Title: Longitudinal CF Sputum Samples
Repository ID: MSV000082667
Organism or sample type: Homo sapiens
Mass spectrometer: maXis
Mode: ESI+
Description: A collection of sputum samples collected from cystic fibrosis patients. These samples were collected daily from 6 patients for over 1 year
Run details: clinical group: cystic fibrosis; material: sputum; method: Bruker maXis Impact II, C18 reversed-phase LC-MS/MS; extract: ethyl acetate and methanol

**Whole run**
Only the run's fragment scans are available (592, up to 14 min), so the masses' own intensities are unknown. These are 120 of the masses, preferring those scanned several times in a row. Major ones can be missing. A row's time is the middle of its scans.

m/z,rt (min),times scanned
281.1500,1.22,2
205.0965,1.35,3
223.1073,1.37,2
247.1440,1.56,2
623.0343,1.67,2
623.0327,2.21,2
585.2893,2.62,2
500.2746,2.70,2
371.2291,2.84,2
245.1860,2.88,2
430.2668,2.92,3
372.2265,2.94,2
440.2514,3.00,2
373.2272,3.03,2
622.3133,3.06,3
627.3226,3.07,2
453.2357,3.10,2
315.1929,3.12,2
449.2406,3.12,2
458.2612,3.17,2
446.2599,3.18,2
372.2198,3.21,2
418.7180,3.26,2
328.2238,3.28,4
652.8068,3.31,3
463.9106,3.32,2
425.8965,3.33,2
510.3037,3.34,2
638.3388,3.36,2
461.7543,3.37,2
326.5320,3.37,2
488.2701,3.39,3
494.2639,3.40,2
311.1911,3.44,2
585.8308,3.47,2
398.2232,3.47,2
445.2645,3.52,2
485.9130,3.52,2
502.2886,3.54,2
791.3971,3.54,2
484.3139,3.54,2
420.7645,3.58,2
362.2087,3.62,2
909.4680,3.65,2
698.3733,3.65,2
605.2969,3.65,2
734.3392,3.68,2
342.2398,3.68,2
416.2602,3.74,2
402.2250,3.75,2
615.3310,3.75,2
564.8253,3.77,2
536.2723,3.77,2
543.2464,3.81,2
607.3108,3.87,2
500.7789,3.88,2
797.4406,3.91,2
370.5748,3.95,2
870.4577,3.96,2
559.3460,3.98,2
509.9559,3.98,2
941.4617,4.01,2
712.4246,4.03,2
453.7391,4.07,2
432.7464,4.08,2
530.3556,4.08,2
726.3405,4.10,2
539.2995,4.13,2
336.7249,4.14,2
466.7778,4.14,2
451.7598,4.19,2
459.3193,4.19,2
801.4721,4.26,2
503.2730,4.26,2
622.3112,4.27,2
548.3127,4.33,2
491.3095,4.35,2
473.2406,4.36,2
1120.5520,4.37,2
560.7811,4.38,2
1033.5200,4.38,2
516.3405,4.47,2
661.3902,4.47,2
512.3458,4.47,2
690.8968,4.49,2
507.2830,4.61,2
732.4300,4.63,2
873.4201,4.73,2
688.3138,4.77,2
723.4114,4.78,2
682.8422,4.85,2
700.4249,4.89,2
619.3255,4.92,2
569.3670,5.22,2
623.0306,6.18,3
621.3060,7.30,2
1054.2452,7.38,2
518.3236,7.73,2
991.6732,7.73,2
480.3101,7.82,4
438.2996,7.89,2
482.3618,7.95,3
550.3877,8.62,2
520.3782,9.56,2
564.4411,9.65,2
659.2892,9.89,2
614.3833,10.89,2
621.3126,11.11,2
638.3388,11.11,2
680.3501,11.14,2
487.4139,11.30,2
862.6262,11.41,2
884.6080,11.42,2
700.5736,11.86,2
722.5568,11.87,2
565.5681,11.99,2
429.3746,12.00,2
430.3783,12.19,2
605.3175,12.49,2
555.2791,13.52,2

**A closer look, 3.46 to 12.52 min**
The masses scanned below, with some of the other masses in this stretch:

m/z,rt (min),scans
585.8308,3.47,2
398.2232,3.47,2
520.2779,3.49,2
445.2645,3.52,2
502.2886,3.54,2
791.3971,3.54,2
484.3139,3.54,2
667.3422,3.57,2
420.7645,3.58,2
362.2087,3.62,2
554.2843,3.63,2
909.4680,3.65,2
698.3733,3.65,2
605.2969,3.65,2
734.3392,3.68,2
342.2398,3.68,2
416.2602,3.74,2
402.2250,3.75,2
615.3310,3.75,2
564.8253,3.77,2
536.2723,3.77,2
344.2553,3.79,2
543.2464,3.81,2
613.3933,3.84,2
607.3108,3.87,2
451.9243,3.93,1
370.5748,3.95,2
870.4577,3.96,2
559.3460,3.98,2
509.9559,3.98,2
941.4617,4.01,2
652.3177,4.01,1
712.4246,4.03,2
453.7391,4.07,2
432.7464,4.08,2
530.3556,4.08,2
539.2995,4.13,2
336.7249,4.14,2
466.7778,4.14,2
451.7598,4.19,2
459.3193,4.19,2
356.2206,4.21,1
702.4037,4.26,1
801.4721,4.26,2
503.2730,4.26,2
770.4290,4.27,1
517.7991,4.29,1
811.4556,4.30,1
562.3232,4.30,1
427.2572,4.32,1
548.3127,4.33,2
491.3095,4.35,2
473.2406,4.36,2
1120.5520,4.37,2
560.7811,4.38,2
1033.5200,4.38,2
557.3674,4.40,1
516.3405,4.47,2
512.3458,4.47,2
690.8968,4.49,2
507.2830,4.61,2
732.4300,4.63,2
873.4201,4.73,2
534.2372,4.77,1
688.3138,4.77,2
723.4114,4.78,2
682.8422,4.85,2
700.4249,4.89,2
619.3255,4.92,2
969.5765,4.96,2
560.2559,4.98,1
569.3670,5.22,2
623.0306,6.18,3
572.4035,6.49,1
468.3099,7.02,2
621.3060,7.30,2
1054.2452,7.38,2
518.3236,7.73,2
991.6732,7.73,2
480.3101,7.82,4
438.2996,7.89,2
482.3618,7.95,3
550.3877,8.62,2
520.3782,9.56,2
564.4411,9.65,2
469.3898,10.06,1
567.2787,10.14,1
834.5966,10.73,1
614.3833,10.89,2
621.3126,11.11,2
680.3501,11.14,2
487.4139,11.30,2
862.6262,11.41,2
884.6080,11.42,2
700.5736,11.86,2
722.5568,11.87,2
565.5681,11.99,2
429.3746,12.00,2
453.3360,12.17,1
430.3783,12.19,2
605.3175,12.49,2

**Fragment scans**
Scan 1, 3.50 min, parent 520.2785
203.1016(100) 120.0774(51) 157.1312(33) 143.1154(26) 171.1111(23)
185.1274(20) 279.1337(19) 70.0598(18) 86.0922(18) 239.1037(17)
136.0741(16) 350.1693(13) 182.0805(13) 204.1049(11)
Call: Best ion formula, uncertain: C25H38N5O7+. Estimated probability 0.71.
Peak assignments: 182.0805 = C9H12NO3+ | 185.1274 = C9H17N2O2+ | 203.1016 = C8H15N2O4+ | 239.1037 = C14H13N3O+• | 279.1337 = C14H19N2O4+ | 350.1693 = C17H24N3O5+ loss of C8H14N2O2

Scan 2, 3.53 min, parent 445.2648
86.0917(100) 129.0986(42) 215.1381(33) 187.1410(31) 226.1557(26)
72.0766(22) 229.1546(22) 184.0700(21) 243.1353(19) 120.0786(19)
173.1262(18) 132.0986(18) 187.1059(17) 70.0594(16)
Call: Best ion formula, uncertain: C20H37N4O7+. This scan alone may not settle the call.

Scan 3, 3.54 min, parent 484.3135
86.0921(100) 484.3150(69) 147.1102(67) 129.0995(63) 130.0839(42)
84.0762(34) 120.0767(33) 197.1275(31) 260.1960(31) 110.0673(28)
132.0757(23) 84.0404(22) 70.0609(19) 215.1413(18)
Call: C23H42N5O6+; most likely C23H41N5O6 as [M+H]+. No structure assigned. Estimated probability 0.86. Likely class: Polypeptides.
Peak assignments: 132.0757 = C4H10N3O2+ | 197.1275 = C10H17N2O2+ | 260.1960 = C12H26N3O3+ | 484.3150 = C23H42N5O6+ precursor
Structure candidates for C23H41N5O6 [M+H]+, most likely first: CCC(C)C(NC(=O)C1CCC(=O)N1)C(=O)NC(CC(C)C)C(=O)NC(CCCCN)C(=O)O (in silico) 5% | CC(C)CC(NC(=O)C(CC(C)C)NC(=O)C1CCC(=O)N1)C(=O)NC(CCCCN)C(=O)O (in silico) 5% | something else 90%

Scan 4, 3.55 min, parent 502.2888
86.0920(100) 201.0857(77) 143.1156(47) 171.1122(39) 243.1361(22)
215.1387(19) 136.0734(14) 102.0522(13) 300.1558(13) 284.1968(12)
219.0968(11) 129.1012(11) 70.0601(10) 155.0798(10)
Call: C22H40N5O8+; most likely C22H39N5O8 as [M+H]+. No structure assigned. Estimated probability 0.76.
Peak assignments: 171.1122 = C8H15N2O2+ | 201.0857 = C8H13N2O4+ | 219.0968 = C8H15N2O5+ | 284.1968 = C14H26N3O3+

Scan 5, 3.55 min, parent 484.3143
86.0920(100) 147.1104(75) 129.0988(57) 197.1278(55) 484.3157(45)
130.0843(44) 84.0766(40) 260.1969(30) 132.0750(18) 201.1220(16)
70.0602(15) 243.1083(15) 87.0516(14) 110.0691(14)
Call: C23H42N5O6+; most likely C23H41N5O6 as [M+H]+. No structure assigned.

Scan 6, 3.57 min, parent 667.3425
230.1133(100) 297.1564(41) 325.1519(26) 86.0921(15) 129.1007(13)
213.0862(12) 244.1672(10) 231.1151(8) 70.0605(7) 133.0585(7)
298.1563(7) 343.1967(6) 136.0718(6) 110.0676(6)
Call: Best ion formula, uncertain: C29H47N8O10+. Estimated probability 0.54.
Peak assignments: 298.1563 = C22H20N+

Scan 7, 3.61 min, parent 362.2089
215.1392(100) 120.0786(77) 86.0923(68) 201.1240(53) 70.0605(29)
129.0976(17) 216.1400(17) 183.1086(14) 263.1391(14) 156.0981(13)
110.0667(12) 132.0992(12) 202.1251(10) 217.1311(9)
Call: Tentatively Phe-Pro-Val, CC(C)C(NC(=O)C1CCCN1C(=O)C(N)Cc1ccccc1)C(=O)O or a related isomer (C19H27N3O4, [M+H]+). Estimated probability 0.61.
Peak assignments: 263.1391 = C14H19N2O3+ loss of C5H9NO

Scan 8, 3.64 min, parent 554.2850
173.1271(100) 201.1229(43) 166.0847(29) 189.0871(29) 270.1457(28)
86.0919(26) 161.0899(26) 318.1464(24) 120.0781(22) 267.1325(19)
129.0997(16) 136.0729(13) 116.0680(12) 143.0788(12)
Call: C25H40N5O9+; most likely C25H39N5O9 as [M+H]+. No structure assigned. Estimated probability 0.86.
Peak assignments: 173.1271 = C8H17N2O2+ | 189.0871 = C7H13N2O4+ | 267.1325 = C13H19N2O4+ | 318.1464 = C18H22O5+•
Structure candidates for C25H39N5O9 [M+H]+, most likely first: CC(C)CC(NC(=O)C(N)CO)C(=O)NC(CO)C(=O)NC(C(=O)NC(Cc1ccccc1)C(=O)O)C(C)O (in silico) 7% | CCC(C)C(NC(=O)C(N)CO)C(=O)NC(CO)C(=O)NC(C(=O)NC(Cc1ccccc1)C(=O)O)C(C)O (in silico) 4% | something else 89%

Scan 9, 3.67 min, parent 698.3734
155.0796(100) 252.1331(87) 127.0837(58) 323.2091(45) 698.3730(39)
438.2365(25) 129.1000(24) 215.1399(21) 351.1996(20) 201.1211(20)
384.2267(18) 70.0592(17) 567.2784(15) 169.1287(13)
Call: No formula scored well. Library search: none.

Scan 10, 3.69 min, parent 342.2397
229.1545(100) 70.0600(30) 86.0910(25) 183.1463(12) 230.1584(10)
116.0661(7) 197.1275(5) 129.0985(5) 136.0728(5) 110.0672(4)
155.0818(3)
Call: [M+H]+ of C17H31N3O4; probably diprotin A, CCC(C)C(N)C(=O)N1CCCC1C(=O)NC(C(=O)O)C(C)CC or a near isomer. Estimated probability 0.90. Likely class: Carboxylic acids and derivatives.
Peak assignments: 197.1275 = C10H17N2O2+ loss of C7H15NO2 | 229.1545 = C11H21N2O3+ loss of C6H11NO
Structure candidates for C17H31N3O4 [M+H]+, most likely first: diprotin A, CCC(C)C(N)C(=O)N1CCCC1C(=O)NC(C(=O)O)C(C)CC 20% | Leu-Pro-Ile, CCC(C)C(NC(=O)C1CCCN1C(=O)C(N)CC(C)C)C(=O)O 5% | Ile-Pro-Leu, CCC(C)C(N)C(=O)N1CCCC1C(=O)NC(CC(C)C)C(=O)O 5% | something else 70%

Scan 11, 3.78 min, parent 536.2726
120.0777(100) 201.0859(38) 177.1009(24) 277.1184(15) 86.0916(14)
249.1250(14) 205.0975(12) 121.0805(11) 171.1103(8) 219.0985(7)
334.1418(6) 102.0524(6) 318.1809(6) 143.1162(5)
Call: C25H38N5O8+; most likely C25H37N5O8 as [M+H]+. No structure assigned. Estimated probability 0.79.
Peak assignments: 177.1009 = C10H13N2O+ | 201.0859 = C8H13N2O4+ | 205.0975 = C11H13N2O2+ | 277.1184 = C14H17N2O4+ | 318.1809 = C17H24N3O3+

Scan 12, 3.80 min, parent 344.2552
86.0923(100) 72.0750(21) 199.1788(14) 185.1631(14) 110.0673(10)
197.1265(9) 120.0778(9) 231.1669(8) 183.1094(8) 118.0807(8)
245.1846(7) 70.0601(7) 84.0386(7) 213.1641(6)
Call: Best ion formula, uncertain: C17H34N3O4+. Some main peaks are unassigned, so the spectrum may be mixed.

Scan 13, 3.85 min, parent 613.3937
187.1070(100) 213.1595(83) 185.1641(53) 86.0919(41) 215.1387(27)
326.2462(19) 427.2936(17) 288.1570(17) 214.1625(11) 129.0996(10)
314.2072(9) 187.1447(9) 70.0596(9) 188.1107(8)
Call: C29H53N6O8+; most likely C29H52N6O8 as [M+H]+. No structure assigned. Estimated probability 0.87. Likely class: Polypeptides.
Peak assignments: 185.1641 = C10H21N2O+ | 187.1070 = C8H15N2O3+ | 187.1447 = C9H19N2O2+ | 213.1595 = C11H21N2O2+ | 314.2072 = C15H28N3O4+ | 326.2462 = C22H32NO+ | 427.2936 = C26H39N2O3+

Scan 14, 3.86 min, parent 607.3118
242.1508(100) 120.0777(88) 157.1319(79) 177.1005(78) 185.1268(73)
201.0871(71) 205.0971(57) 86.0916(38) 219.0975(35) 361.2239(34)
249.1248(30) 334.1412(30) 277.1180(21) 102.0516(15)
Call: C28H43N6O9+; most likely C28H42N6O9 as [M+H]+. No structure assigned. Estimated probability 0.81.
Peak assignments: 205.0971 = C11H13N2O2+ | 249.1248 = C16H15N3+•
Structure candidates for C28H42N6O9 [M+H]+, most likely first: CC(C)CC(NC(=O)C(C)N)C(=O)NCC(=O)NC(Cc1ccccc1)C(=O)NC(CCC(=O)O)C(=O)NC(C)C(=O)O (in silico) 11% | something else 89%

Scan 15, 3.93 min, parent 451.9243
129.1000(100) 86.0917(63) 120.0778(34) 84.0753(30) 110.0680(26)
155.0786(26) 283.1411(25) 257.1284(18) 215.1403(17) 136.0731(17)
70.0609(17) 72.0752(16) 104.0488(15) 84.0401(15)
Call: Fragments with one fitting formula: 104.0488 C7H6N+. No formula scored well. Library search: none.

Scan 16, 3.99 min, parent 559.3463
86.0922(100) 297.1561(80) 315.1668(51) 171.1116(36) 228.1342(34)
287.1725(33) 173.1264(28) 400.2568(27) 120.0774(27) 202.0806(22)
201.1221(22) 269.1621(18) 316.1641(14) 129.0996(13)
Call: C25H47N6O8+; most likely C25H46N6O8 as [M+H]+. No structure assigned. Estimated probability 0.94. Likely class: Carboxylic acids and derivatives.
Peak assignments: 171.1116 = C8H15N2O2+ | 202.0806 = C7H12N3O4+ | 228.1342 = C10H18N3O3+ | 316.1641 = C14H24N2O6+•

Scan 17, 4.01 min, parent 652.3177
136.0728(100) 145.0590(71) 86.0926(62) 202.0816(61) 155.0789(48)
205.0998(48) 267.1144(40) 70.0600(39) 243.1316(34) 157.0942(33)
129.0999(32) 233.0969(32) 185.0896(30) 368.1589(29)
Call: No formula scored well. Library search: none.

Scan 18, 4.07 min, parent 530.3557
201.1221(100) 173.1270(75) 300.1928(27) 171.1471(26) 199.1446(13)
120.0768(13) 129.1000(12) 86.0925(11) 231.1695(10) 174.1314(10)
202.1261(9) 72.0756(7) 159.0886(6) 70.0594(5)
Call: Best ion formula, uncertain: C25H48N5O7+. Estimated probability 0.65.
Peak assignments: 173.1270 = C8H17N2O2+ | 199.1446 = C10H19N2O2+ | 231.1695 = C11H23N2O3+

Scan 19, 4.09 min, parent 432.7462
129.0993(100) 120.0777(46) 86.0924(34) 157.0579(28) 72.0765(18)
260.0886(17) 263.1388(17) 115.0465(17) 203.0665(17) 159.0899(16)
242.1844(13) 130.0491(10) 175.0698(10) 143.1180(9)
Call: Fragments with one fitting formula: 143.1180 C7H15N2O+, 130.0491 C5H8NO3+. No formula scored well. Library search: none.

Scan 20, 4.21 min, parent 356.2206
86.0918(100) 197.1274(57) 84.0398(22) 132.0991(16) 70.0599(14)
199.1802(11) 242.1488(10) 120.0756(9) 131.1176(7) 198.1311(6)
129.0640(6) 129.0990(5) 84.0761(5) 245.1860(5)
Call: Best ion formula, uncertain: C17H30N3O5+. This scan alone may not settle the call. Some main peaks are unassigned, so the spectrum may be mixed.

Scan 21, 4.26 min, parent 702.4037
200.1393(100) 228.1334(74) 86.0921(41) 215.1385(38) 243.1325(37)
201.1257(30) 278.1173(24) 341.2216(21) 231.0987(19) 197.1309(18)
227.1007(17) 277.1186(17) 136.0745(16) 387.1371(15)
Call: C31H56N7O11+; most likely C31H55N7O11 as [M+H]+. No structure assigned. Estimated probability 0.86. Likely class: Carboxylic acids and derivatives.
Peak assignments: 197.1309 = C15H17+ | 200.1393 = C9H18N3O2+ | 228.1334 = C10H18N3O3+ | 231.0987 = C10H11N6O+ | 243.1325 = C11H19N2O4+ | 278.1173 = C18H16NO2+ | 341.2216 = C21H29N2O2+

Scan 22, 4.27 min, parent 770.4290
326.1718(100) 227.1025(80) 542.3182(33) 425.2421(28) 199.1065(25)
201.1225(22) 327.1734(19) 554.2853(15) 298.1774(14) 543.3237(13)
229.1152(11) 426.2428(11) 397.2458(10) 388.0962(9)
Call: C35H60N7O12+; most likely C35H59N7O12 as [M+H]+. No structure assigned. Estimated probability 0.83.
Peak assignments: 199.1065 = C9H15N2O3+ | 229.1152 = C8H15N5O3+• | 425.2421 = C25H33N2O4+

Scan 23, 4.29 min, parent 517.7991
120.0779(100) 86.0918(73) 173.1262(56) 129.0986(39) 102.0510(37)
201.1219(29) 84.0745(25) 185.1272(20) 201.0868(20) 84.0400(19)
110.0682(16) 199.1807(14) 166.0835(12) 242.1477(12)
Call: No formula scored well. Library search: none.

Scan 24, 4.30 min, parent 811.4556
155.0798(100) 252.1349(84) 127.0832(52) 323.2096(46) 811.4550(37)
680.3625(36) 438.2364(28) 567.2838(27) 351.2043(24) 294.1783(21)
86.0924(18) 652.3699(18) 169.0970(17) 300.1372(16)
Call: Best ion formula, uncertain: C37H63N8O12+. Another ion of the same compound would help confirm this. Estimated probability 0.66.
Peak assignments: 155.0798 = C5H9N5O+• | 169.0970 = C8H13N2O2+ | 323.2096 = C21H27N2O+ | 811.4550 = C37H63N8O12+ precursor

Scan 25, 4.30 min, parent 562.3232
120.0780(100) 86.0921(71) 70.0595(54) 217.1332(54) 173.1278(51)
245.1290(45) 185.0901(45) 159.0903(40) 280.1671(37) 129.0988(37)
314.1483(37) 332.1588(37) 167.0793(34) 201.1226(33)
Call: Best ion formula, uncertain: C28H44N5O7+. This scan alone may not settle the call. Estimated probability 0.65.
Peak assignments: 159.0903 = C10H11N2+ | 173.1278 = C8H17N2O2+ | 185.0901 = C6H11N5O2+• | 217.1332 = C13H17N2O+ | 245.1290 = C14H17N2O2+ | 314.1483 = C17H20N3O3+ | 332.1588 = C17H22N3O4+

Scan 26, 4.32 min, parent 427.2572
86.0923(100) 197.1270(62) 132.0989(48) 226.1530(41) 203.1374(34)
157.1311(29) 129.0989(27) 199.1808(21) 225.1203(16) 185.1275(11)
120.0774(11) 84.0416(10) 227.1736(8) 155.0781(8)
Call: C20H35N4O6+; most likely C20H34N4O6 as [M+H]+. No structure assigned.

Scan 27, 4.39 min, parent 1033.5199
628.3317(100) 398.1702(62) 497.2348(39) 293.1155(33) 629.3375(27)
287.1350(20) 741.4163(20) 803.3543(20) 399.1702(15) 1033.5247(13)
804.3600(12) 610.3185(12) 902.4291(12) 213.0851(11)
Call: Best ion formula, uncertain: C47H73N10O16+. Estimated probability 0.67.

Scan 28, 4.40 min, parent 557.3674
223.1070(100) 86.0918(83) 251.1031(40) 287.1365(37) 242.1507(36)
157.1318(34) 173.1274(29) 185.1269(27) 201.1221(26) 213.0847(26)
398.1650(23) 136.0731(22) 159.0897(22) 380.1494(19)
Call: Ion formula C26H49N6O7+; adduct and structure open. Another ion of the same compound would help confirm this. Estimated probability 0.93.
Peak assignments: 173.1274 = C8H17N2O2+ | 223.1070 = C11H15N2O3+

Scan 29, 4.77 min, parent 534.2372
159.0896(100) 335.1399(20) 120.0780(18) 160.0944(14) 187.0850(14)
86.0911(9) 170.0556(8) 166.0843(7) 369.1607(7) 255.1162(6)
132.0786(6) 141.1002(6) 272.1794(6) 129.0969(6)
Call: C28H32N5O6+; most likely C28H31N5O6 as [M+H]+. No structure assigned. Estimated probability 0.92.
Peak assignments: 170.0556 = C6H8N3O3+ | 187.0850 = C11H11N2O+ | 255.1162 = C20H15+ | 369.1607 = C24H21N2O2+ loss of C4H11N3O4
Structure candidates for C28H31N5O6 [M+H]+, most likely first: CC(NC(=O)C1CCC(=O)N1)C(=O)NC(Cc1c[nH]c2ccccc12)C(=O)NC(Cc1ccccc1)C(=O)O (in silico) 17% | something else 83%

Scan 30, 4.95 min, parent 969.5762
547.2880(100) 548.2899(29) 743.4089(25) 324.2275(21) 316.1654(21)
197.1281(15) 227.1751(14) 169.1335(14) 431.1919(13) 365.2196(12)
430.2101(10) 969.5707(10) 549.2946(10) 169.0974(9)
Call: Best ion formula, uncertain: C48H77N10O11+. Estimated probability 0.65.
Peak assignments: 169.0974 = C8H13N2O2+ | 169.1335 = C9H17N2O+ | 197.1281 = C10H17N2O2+ | 227.1751 = C12H23N2O2+ | 316.1654 = C17H22N3O3+ | 324.2275 = C17H30N3O3+ | 969.5707 = C48H77N10O11+ precursor

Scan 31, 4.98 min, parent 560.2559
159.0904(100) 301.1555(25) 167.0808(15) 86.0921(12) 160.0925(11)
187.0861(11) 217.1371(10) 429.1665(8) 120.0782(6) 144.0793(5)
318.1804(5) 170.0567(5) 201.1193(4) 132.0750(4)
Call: C27H38N5O6S+; most likely C27H37N5O6S as [M+H]+. No structure assigned. Estimated probability 0.94. Likely class: Polypeptides.
Peak assignments: 144.0793 = C10H10N+ | 159.0904 = C10H11N2+ | 167.0808 = C8H11N2O2+ | 187.0861 = C11H11N2O+ | 217.1371 = C10H21N2OS+ | 318.1804 = C17H24N3O3+
Structure candidates for C27H37N5O6S [M+H]+, most likely first: CCC(C)C(NC(=O)C(Cc1c[nH]c2ccccc12)NC(=O)C(CCSC)NC(=O)C1CCC(=O)N1)C(=O)O (in silico) 18% | something else 82%

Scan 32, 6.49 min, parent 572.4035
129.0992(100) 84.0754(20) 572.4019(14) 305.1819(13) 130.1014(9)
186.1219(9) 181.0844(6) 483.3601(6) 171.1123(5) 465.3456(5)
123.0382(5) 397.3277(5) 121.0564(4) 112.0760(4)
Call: Ion formula C28H54N5O7+; adduct and structure open. This scan alone may not settle the call.

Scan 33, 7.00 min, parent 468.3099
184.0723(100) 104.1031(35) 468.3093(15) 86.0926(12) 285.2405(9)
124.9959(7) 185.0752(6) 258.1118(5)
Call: LPC 14:0, C22H47NO7P, [M]+ (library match). (lysophosphatidylcholine).
Peak assignments: 184.0723 = C5H15NO4P+ | 285.2405 = C17H33O3+ loss of C5H14NO4P | 468.3093 = C22H47NO7P+ precursor

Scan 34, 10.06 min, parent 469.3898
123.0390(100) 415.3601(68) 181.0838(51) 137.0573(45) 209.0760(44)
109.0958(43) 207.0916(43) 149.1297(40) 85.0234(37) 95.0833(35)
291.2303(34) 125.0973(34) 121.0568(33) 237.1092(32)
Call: No formula scored well. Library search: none.

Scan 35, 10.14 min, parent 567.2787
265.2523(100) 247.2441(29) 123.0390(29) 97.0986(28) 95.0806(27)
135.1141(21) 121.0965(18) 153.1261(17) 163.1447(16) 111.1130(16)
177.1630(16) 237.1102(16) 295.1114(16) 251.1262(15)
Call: Fragments with one fitting formula: 121.0965 C4H13N2O2+. No formula scored well. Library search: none.

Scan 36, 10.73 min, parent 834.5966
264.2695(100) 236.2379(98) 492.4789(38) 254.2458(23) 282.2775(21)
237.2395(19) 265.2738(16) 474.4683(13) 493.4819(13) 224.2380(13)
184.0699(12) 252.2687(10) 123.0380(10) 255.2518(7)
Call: C44H84NO13+; most likely C44H83NO13 as [M+H]+. No structure assigned. Estimated probability 0.97. Likely class: Sphingolipids.
Peak assignments: 224.2380 = C15H30N+ | 236.2379 = C16H30N+ | 252.2687 = C17H34N+ | 254.2458 = C16H32NO+ | 264.2695 = C18H34N+ | 282.2775 = C18H36NO+ | 474.4683 = C32H60NO+ | 492.4789 = C32H62NO2+

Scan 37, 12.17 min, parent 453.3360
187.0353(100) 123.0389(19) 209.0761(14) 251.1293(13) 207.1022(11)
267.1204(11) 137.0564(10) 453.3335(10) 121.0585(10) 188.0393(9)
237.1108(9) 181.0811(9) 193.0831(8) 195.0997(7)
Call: Best ion formula, uncertain: C28H46NaO3+. Estimated probability 0.59.
Peak assignments: 137.0564 = C6H10NaO2+ | 187.0353 = C9H8NaO3+ | 193.0831 = C9H14NaO3+ | 207.1022 = C12H15O3+ | 453.3335 = C28H46NaO3+ precursor
Structure candidates for C28H46O3 [M+Na]+, most likely first: Cc1cc(O)c(C=O)c2c1OC(C)(CCCC(C)CCCC(C)CCCC(C)C)CC2 11% | CC(=CCC1=C(O)C(C)=C(C)C(=O)C1=O)CCCC(C)CCCC(C)CCCC(C)C 6% | Cc1c(O)cc2c(c1C)OC(C)(CCCC(C)CCCC(C)CCCC(C)C)CC2=O 5% | CC(=O)c1c(O)ccc2c1OC(C)(CCCC(C)CCCC(C)CCCC(C)C)CC2 5% | Cc1c(O)cc2c(c1C=O)OC(C)(CCCC(C)CCCC(C)CCCC(C)C)CC2 5% | something else 68%

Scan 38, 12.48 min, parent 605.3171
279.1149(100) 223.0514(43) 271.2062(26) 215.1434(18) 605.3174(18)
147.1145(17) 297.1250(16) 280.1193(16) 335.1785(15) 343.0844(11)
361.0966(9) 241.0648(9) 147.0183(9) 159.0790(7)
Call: Formula C33H50O6P2, ion [M+H]+. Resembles Bis (2,4-di-tert-butylphenyl) pentaerythritol diphosphite (CC(C)(C)c1ccc(OP2OCC3(CO2)COP(Oc2ccc(C(C)(C)C)cc2C(C)(C)C)OC3)c(C(C)(C)C)c1) but not peak for peak; possibly an isomer.
Peak assignments: 159.0790 = C11H11O+ | 223.0514 = C11H12O3P+ | 271.2062 = C19H27O+ | 605.3174 = C33H51O6P2+ precursor

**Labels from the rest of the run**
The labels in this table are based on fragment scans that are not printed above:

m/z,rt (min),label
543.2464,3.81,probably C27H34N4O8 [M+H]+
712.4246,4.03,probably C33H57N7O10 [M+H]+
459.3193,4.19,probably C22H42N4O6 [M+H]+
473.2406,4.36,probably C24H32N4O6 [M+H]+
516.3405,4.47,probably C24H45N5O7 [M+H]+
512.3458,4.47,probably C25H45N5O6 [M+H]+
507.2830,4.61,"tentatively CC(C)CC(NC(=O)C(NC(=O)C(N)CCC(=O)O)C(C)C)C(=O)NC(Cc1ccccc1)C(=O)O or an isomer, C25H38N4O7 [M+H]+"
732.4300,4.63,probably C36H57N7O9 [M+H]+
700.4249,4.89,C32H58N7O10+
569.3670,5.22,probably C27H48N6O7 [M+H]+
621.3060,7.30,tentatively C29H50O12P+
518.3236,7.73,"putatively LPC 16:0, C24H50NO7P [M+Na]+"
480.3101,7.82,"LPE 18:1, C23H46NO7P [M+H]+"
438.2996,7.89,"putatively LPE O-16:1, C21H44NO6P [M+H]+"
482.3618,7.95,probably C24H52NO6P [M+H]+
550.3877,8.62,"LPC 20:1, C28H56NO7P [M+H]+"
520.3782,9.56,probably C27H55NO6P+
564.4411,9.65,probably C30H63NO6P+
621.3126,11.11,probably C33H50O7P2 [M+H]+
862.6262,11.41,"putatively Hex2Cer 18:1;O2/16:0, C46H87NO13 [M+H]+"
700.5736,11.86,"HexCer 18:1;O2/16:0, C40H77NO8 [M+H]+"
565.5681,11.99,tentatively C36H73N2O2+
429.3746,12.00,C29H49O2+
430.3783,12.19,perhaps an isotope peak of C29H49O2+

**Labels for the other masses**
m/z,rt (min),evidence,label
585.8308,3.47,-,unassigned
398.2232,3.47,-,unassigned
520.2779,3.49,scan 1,tentatively C25H38N5O7+
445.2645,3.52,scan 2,tentatively C20H37N4O7+
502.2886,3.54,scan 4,probably C22H39N5O8 [M+H]+
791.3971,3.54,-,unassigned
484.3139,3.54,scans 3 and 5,probably C23H41N5O6 [M+H]+
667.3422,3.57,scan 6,tentatively C29H47N8O10+
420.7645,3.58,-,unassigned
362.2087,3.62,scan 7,"tentatively Phe-Pro-Val or an isomer, C19H27N3O4 [M+H]+"
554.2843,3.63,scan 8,probably C25H39N5O9 [M+H]+
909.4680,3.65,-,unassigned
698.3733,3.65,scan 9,unassigned
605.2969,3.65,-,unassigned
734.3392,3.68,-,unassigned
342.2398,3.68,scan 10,"likely diprotin A or an isomer, C17H31N3O4 [M+H]+"
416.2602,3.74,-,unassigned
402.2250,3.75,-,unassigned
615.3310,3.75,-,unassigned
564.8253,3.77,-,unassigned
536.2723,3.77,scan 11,probably C25H37N5O8 [M+H]+
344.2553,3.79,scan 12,tentatively C17H34N3O4+ (the spectrum may be mixed)
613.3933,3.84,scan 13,probably C29H52N6O8 [M+H]+
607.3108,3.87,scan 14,probably C28H42N6O9 [M+H]+
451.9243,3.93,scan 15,unassigned
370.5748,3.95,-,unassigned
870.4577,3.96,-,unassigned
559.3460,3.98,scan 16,probably C25H46N6O8 [M+H]+
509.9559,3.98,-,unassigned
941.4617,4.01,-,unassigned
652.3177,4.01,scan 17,unassigned
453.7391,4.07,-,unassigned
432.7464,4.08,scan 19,unassigned
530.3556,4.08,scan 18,tentatively C25H48N5O7+
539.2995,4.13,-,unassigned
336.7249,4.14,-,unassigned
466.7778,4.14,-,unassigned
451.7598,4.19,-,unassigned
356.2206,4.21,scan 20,tentatively C17H30N3O5+ (the spectrum may be mixed)
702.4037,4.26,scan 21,probably C31H55N7O11 [M+H]+
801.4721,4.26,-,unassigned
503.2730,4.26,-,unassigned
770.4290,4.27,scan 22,probably C35H59N7O12 [M+H]+
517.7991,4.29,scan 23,unassigned
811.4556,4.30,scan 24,tentatively C37H63N8O12+
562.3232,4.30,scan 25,tentatively C28H44N5O7+
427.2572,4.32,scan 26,probably C20H34N4O6 [M+H]+
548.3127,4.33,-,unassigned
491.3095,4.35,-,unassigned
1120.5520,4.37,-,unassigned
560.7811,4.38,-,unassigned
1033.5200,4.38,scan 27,tentatively C47H73N10O16+
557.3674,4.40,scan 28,probably C26H49N6O7+
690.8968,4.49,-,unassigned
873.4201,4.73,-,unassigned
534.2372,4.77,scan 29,probably C28H31N5O6 [M+H]+
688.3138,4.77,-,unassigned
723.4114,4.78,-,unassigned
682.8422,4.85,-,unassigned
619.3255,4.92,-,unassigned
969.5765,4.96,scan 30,tentatively C48H77N10O11+
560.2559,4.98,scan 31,probably C27H37N5O6S [M+H]+
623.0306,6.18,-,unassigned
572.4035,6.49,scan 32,probably C28H54N5O7+
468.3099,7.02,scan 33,"putatively LPC 14:0, C22H47NO7P [M]+"
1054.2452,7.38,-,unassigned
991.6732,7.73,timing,probably [2M+H]+ of the molecule that gives 518.3236 (putatively LPC 16:0)
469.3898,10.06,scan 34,unassigned
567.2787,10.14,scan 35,unassigned
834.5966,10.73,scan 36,probably C44H83NO13 [M+H]+
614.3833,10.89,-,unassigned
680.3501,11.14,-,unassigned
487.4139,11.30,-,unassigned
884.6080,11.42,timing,probably [M+Na]+ of the molecule that gives 862.6262 (putatively Hex2Cer 18:1;O2/16:0)
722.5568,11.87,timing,probably [M+Na]+ of the molecule that gives 700.5736 (HexCer 18:1;O2/16:0)
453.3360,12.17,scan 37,tentatively C28H46NaO3+
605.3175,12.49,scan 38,"tentatively Bis (2,4-di-tert-butylphenyl) pentaerythritol diphosphite or an isomer, C33H50O6P2 [M+H]+, usually a lab contaminant"

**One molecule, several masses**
- At 7.73 min, 2 masses probably come from one molecule, putatively LPC 16:0 (C24H50NO7P): 518.3236 [M+Na]+ and 991.6732 [2M+H]+.
- At 11.41 min, 2 masses probably come from one molecule, putatively Hex2Cer 18:1;O2/16:0 (C46H87NO13): 862.6262 [M+H]+ and 884.6080 [M+Na]+.
- At 11.86 min, 2 masses probably come from one molecule, HexCer 18:1;O2/16:0 (C40H77NO8): 700.5736 [M+H]+ and 722.5568 [M+Na]+.